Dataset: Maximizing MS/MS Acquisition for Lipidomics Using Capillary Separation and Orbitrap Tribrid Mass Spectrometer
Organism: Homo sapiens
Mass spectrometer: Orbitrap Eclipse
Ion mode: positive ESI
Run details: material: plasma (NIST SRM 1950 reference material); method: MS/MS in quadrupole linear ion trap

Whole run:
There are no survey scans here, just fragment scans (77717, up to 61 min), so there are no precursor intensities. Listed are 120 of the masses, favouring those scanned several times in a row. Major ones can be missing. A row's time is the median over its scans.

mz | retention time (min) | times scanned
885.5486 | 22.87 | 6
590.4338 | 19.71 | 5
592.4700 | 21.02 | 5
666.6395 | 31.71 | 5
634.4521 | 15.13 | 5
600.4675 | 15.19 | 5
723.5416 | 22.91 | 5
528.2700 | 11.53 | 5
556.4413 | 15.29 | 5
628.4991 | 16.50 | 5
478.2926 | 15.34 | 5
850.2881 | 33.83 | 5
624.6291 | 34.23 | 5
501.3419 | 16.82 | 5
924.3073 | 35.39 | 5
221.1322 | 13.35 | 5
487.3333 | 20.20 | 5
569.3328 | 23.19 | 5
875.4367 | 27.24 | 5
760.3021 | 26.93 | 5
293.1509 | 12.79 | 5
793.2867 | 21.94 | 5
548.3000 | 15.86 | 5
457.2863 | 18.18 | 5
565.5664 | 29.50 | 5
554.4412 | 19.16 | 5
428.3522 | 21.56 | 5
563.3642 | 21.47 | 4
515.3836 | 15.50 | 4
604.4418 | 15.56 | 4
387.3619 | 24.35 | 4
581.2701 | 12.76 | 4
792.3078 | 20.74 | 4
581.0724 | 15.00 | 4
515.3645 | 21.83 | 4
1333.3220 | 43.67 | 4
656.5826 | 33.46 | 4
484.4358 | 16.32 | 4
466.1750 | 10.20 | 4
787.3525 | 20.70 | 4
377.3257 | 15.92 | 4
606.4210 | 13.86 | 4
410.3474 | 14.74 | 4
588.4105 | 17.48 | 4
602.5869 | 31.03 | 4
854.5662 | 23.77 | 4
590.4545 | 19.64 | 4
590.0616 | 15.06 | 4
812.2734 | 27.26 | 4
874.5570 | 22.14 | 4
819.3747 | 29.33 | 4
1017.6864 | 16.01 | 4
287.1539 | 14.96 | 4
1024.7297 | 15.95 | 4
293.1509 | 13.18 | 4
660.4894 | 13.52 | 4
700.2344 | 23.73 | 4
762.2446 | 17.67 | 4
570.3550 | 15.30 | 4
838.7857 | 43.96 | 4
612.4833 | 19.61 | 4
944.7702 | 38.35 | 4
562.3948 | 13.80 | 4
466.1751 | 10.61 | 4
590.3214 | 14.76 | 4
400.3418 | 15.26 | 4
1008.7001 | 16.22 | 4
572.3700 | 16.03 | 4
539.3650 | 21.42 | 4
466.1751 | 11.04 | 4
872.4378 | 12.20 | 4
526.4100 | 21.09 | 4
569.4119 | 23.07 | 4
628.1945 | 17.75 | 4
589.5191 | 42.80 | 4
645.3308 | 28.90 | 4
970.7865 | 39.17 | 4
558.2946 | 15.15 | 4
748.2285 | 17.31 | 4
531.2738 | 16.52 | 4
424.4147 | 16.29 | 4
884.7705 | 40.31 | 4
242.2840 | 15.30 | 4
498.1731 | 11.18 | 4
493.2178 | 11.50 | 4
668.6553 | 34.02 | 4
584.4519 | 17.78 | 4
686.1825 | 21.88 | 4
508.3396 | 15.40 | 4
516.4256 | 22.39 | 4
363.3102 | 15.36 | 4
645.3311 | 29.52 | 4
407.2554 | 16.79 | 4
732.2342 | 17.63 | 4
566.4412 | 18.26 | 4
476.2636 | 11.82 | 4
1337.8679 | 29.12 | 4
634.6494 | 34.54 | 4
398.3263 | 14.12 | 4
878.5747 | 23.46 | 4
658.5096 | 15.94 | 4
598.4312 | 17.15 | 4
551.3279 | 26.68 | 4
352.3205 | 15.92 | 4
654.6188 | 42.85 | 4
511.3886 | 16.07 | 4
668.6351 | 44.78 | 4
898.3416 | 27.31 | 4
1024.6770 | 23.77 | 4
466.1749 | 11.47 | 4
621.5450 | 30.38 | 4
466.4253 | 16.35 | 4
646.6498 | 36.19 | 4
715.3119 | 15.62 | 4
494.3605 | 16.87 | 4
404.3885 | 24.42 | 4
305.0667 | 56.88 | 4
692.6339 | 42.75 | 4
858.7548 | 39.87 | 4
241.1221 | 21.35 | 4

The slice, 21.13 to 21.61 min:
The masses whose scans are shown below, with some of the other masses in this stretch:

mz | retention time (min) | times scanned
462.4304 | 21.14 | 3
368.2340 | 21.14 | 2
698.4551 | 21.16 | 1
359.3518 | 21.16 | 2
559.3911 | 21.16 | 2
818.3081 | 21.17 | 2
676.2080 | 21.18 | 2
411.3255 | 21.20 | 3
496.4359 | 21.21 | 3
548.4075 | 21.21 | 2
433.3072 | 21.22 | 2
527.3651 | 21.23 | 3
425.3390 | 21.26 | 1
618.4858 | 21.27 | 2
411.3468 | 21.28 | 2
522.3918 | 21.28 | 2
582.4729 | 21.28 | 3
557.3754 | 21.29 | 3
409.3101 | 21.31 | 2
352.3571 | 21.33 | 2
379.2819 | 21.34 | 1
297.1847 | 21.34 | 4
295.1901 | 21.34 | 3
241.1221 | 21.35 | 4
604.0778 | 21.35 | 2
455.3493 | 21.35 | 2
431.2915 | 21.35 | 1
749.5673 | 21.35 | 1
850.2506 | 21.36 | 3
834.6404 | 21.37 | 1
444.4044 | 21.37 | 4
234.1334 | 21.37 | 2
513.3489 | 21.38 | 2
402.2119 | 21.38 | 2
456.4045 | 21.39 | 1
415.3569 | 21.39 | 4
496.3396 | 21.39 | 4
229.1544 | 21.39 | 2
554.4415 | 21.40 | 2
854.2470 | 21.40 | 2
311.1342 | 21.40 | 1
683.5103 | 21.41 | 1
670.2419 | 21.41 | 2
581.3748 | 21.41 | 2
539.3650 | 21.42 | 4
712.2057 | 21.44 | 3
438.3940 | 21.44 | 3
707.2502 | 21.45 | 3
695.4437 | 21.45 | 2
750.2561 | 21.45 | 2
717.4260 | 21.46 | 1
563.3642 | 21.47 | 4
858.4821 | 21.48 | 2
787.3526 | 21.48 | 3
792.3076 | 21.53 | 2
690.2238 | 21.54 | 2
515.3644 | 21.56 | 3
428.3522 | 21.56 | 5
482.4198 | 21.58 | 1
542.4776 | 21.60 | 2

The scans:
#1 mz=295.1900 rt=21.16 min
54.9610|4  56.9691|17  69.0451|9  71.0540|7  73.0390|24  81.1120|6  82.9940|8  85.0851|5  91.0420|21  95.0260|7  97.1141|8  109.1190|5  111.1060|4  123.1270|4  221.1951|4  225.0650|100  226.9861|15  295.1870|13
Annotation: Not annotated.

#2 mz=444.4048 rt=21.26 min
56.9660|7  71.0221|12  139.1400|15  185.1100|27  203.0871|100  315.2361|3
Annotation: Best ion formula, uncertain: C26H54NO4+. This scan alone may not settle the call.

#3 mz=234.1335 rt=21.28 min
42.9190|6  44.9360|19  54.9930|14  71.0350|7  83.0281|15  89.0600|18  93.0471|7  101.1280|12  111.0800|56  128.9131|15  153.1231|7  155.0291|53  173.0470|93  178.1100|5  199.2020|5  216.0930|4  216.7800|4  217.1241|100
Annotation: Best ion formula, uncertain: C10H20NO5+. Much of the strong signal is not assigned to this ion.

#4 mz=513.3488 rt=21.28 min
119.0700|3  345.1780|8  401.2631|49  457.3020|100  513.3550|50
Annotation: Best ion formula, uncertain: C32H50O3P+. This scan alone may not settle the call.

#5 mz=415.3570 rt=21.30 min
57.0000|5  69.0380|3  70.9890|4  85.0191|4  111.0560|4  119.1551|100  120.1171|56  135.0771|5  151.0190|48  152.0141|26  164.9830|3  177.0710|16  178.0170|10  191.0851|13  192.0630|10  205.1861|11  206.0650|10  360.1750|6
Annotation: Ion formula C28H47O2+; adduct and structure open. This scan alone may not settle the call. Much of the strong signal is not assigned to this ion.

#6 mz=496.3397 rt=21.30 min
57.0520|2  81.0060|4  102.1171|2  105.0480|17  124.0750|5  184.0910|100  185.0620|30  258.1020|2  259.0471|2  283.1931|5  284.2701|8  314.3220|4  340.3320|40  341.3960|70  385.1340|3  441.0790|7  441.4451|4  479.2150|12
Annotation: Ion formula C24H51NO7P+; adduct and structure open. This scan alone may not settle the call. Much of the strong signal is not assigned to this ion.

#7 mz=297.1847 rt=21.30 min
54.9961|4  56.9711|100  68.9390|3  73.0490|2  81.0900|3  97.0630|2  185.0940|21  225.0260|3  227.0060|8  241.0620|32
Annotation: Ion formula C20H25O2+; adduct and structure open. This scan alone may not settle the call. Much of the strong signal is not assigned to this ion.

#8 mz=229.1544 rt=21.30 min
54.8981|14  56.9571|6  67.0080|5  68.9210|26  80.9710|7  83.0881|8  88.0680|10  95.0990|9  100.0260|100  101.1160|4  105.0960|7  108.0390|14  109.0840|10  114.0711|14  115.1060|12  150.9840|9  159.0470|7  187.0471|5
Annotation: Best ion formula, uncertain: C11H21N2O3+. This scan alone may not settle the call.

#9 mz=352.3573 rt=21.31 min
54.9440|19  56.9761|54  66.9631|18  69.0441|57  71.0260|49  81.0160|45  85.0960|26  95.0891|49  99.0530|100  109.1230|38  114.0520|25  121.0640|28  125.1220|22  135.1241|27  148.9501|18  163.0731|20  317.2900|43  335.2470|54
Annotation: Unknown.

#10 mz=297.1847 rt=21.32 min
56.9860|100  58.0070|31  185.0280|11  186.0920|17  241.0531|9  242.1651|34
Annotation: Ion formula C20H25O2+; adduct and structure open. This scan alone may not settle the call. Much of the strong signal is not assigned to this ion.

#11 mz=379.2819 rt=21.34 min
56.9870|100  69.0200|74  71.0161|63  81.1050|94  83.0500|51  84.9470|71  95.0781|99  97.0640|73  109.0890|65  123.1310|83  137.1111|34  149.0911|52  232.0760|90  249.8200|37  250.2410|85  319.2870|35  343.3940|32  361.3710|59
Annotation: Not annotated.

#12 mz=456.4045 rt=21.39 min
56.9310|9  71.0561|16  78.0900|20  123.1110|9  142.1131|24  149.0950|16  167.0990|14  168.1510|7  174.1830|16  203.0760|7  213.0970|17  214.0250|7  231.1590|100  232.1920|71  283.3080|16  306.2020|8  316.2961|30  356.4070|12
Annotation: Best ion formula, uncertain: C27H54NO4+.

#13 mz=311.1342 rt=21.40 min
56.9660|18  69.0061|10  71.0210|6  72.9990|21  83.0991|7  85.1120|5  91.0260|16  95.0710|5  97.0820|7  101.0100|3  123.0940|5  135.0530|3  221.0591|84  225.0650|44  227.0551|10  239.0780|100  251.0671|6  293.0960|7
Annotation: Likely siloxane background ion. This scan alone may not settle the call. (p = 0.93)

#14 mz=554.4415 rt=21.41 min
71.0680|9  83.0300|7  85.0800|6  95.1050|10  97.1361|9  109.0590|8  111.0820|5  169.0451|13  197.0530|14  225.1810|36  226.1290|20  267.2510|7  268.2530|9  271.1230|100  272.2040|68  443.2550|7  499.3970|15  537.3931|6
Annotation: Ion formula C32H60NO6+; adduct and structure open. This scan alone may not settle the call. Much of the strong signal is not assigned to this ion.

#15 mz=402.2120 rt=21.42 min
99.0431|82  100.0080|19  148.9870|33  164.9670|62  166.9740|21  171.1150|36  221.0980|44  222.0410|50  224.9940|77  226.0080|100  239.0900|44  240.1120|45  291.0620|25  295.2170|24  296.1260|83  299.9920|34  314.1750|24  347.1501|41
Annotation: Best ion formula, uncertain: C19H32NO8+. Much of the strong signal is not assigned to this ion.

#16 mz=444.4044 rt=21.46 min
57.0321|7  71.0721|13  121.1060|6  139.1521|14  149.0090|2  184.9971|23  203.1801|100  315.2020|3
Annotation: Ion formula C26H54NO4+; adduct and structure open. This scan alone may not settle the call.

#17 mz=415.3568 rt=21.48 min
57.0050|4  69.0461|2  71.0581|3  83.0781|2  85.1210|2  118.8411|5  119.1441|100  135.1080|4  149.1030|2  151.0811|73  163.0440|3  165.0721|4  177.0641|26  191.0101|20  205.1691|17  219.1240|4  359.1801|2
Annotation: Ion formula C28H47O2+; adduct and structure open. This scan alone may not settle the call. Much of the strong signal is not assigned to this ion.

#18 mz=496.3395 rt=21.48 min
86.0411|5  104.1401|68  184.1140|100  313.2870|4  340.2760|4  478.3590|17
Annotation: Ion formula C24H51NO7P+; adduct and structure open. This scan alone may not settle the call. Much of the strong signal is not assigned to this ion.

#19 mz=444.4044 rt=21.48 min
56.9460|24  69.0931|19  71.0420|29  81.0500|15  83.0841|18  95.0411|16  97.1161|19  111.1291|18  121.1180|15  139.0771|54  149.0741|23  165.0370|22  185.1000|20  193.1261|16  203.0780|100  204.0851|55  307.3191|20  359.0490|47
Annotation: Ion formula C26H54NO4+; adduct and structure open. This scan alone may not settle the call. Much of the strong signal is not assigned to this ion.

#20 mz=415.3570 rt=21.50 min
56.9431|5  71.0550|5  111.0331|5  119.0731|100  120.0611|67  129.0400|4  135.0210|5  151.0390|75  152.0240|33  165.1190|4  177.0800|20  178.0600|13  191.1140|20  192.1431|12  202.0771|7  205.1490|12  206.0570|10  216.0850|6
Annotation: Ion formula C28H47O2+; adduct and structure open. This scan alone may not settle the call. Much of the strong signal is not assigned to this ion.

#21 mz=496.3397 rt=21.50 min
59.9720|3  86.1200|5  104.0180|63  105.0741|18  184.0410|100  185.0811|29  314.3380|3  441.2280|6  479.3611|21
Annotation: Best ion formula, uncertain: C24H51NO7P+. This scan alone may not settle the call.

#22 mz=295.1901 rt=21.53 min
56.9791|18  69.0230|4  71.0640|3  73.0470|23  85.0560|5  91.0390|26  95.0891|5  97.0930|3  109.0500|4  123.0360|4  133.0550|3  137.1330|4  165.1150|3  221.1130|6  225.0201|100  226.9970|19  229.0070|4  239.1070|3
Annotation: Best ion formula, uncertain: C17H27O4+. Much of the strong signal is not assigned to this ion.

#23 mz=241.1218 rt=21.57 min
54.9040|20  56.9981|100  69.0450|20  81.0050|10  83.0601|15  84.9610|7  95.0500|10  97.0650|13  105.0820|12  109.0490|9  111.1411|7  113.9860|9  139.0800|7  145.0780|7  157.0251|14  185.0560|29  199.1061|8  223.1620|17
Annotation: Unassigned.

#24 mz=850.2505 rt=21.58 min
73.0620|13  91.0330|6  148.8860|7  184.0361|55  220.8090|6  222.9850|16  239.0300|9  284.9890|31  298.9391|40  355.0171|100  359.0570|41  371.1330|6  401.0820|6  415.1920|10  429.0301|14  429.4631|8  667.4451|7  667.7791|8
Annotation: Likely siloxane background ion. This scan alone may not settle the call. (p = 0.93)

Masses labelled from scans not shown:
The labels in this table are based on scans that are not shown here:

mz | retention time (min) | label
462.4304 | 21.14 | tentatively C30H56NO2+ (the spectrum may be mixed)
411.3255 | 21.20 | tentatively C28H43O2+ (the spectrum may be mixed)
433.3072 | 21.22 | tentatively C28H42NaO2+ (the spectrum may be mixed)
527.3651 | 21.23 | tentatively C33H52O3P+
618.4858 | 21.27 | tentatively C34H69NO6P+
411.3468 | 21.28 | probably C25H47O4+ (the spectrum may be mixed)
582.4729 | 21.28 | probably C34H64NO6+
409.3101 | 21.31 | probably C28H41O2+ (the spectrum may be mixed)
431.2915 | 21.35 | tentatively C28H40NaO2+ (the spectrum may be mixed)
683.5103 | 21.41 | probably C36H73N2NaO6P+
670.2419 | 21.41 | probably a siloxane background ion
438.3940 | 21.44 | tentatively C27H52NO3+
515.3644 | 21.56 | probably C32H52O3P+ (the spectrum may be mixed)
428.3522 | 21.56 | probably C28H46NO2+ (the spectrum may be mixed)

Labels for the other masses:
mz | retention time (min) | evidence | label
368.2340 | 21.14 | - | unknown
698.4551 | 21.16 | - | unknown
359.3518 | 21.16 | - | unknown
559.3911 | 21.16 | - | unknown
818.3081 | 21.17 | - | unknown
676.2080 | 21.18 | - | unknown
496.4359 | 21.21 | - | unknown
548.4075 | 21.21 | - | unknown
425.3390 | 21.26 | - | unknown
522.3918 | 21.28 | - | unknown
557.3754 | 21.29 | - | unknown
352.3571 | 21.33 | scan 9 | unknown
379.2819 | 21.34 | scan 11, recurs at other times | unknown (perhaps background, or a peak's tail)
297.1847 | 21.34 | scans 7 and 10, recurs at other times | probably C20H25O2+ (the spectrum may be mixed) (perhaps background, or a peak's tail)
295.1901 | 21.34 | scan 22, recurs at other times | tentatively C17H27O4+ (the spectrum may be mixed) (perhaps background, or a peak's tail)
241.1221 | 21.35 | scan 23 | unknown
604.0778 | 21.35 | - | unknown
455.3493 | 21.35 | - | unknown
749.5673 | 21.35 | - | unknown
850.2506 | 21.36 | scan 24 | probably a siloxane background ion
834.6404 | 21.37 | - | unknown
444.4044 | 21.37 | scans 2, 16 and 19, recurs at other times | tentatively C26H54NO4+ (perhaps background, or a peak's tail)
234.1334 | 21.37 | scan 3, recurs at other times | tentatively C10H20NO5+ (the spectrum may be mixed) (perhaps background, or a peak's tail)
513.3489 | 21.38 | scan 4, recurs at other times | tentatively C32H50O3P+ (perhaps background, or a peak's tail)
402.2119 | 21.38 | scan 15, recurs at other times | tentatively C19H32NO8+ (the spectrum may be mixed) (perhaps background, or a peak's tail)
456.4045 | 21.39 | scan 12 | tentatively C27H54NO4+
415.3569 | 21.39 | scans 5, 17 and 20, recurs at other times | probably C28H47O2+ (the spectrum may be mixed) (perhaps background, or a peak's tail)
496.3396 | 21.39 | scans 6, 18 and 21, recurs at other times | probably C24H51NO7P+ (the spectrum may be mixed) (perhaps background, or a peak's tail)
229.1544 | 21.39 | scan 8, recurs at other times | tentatively C11H21N2O3+ (perhaps background, or a peak's tail)
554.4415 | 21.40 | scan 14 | probably C32H60NO6+ (the spectrum may be mixed)
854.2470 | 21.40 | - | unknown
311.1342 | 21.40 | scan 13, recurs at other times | probably a siloxane background ion (perhaps background, or a peak's tail)
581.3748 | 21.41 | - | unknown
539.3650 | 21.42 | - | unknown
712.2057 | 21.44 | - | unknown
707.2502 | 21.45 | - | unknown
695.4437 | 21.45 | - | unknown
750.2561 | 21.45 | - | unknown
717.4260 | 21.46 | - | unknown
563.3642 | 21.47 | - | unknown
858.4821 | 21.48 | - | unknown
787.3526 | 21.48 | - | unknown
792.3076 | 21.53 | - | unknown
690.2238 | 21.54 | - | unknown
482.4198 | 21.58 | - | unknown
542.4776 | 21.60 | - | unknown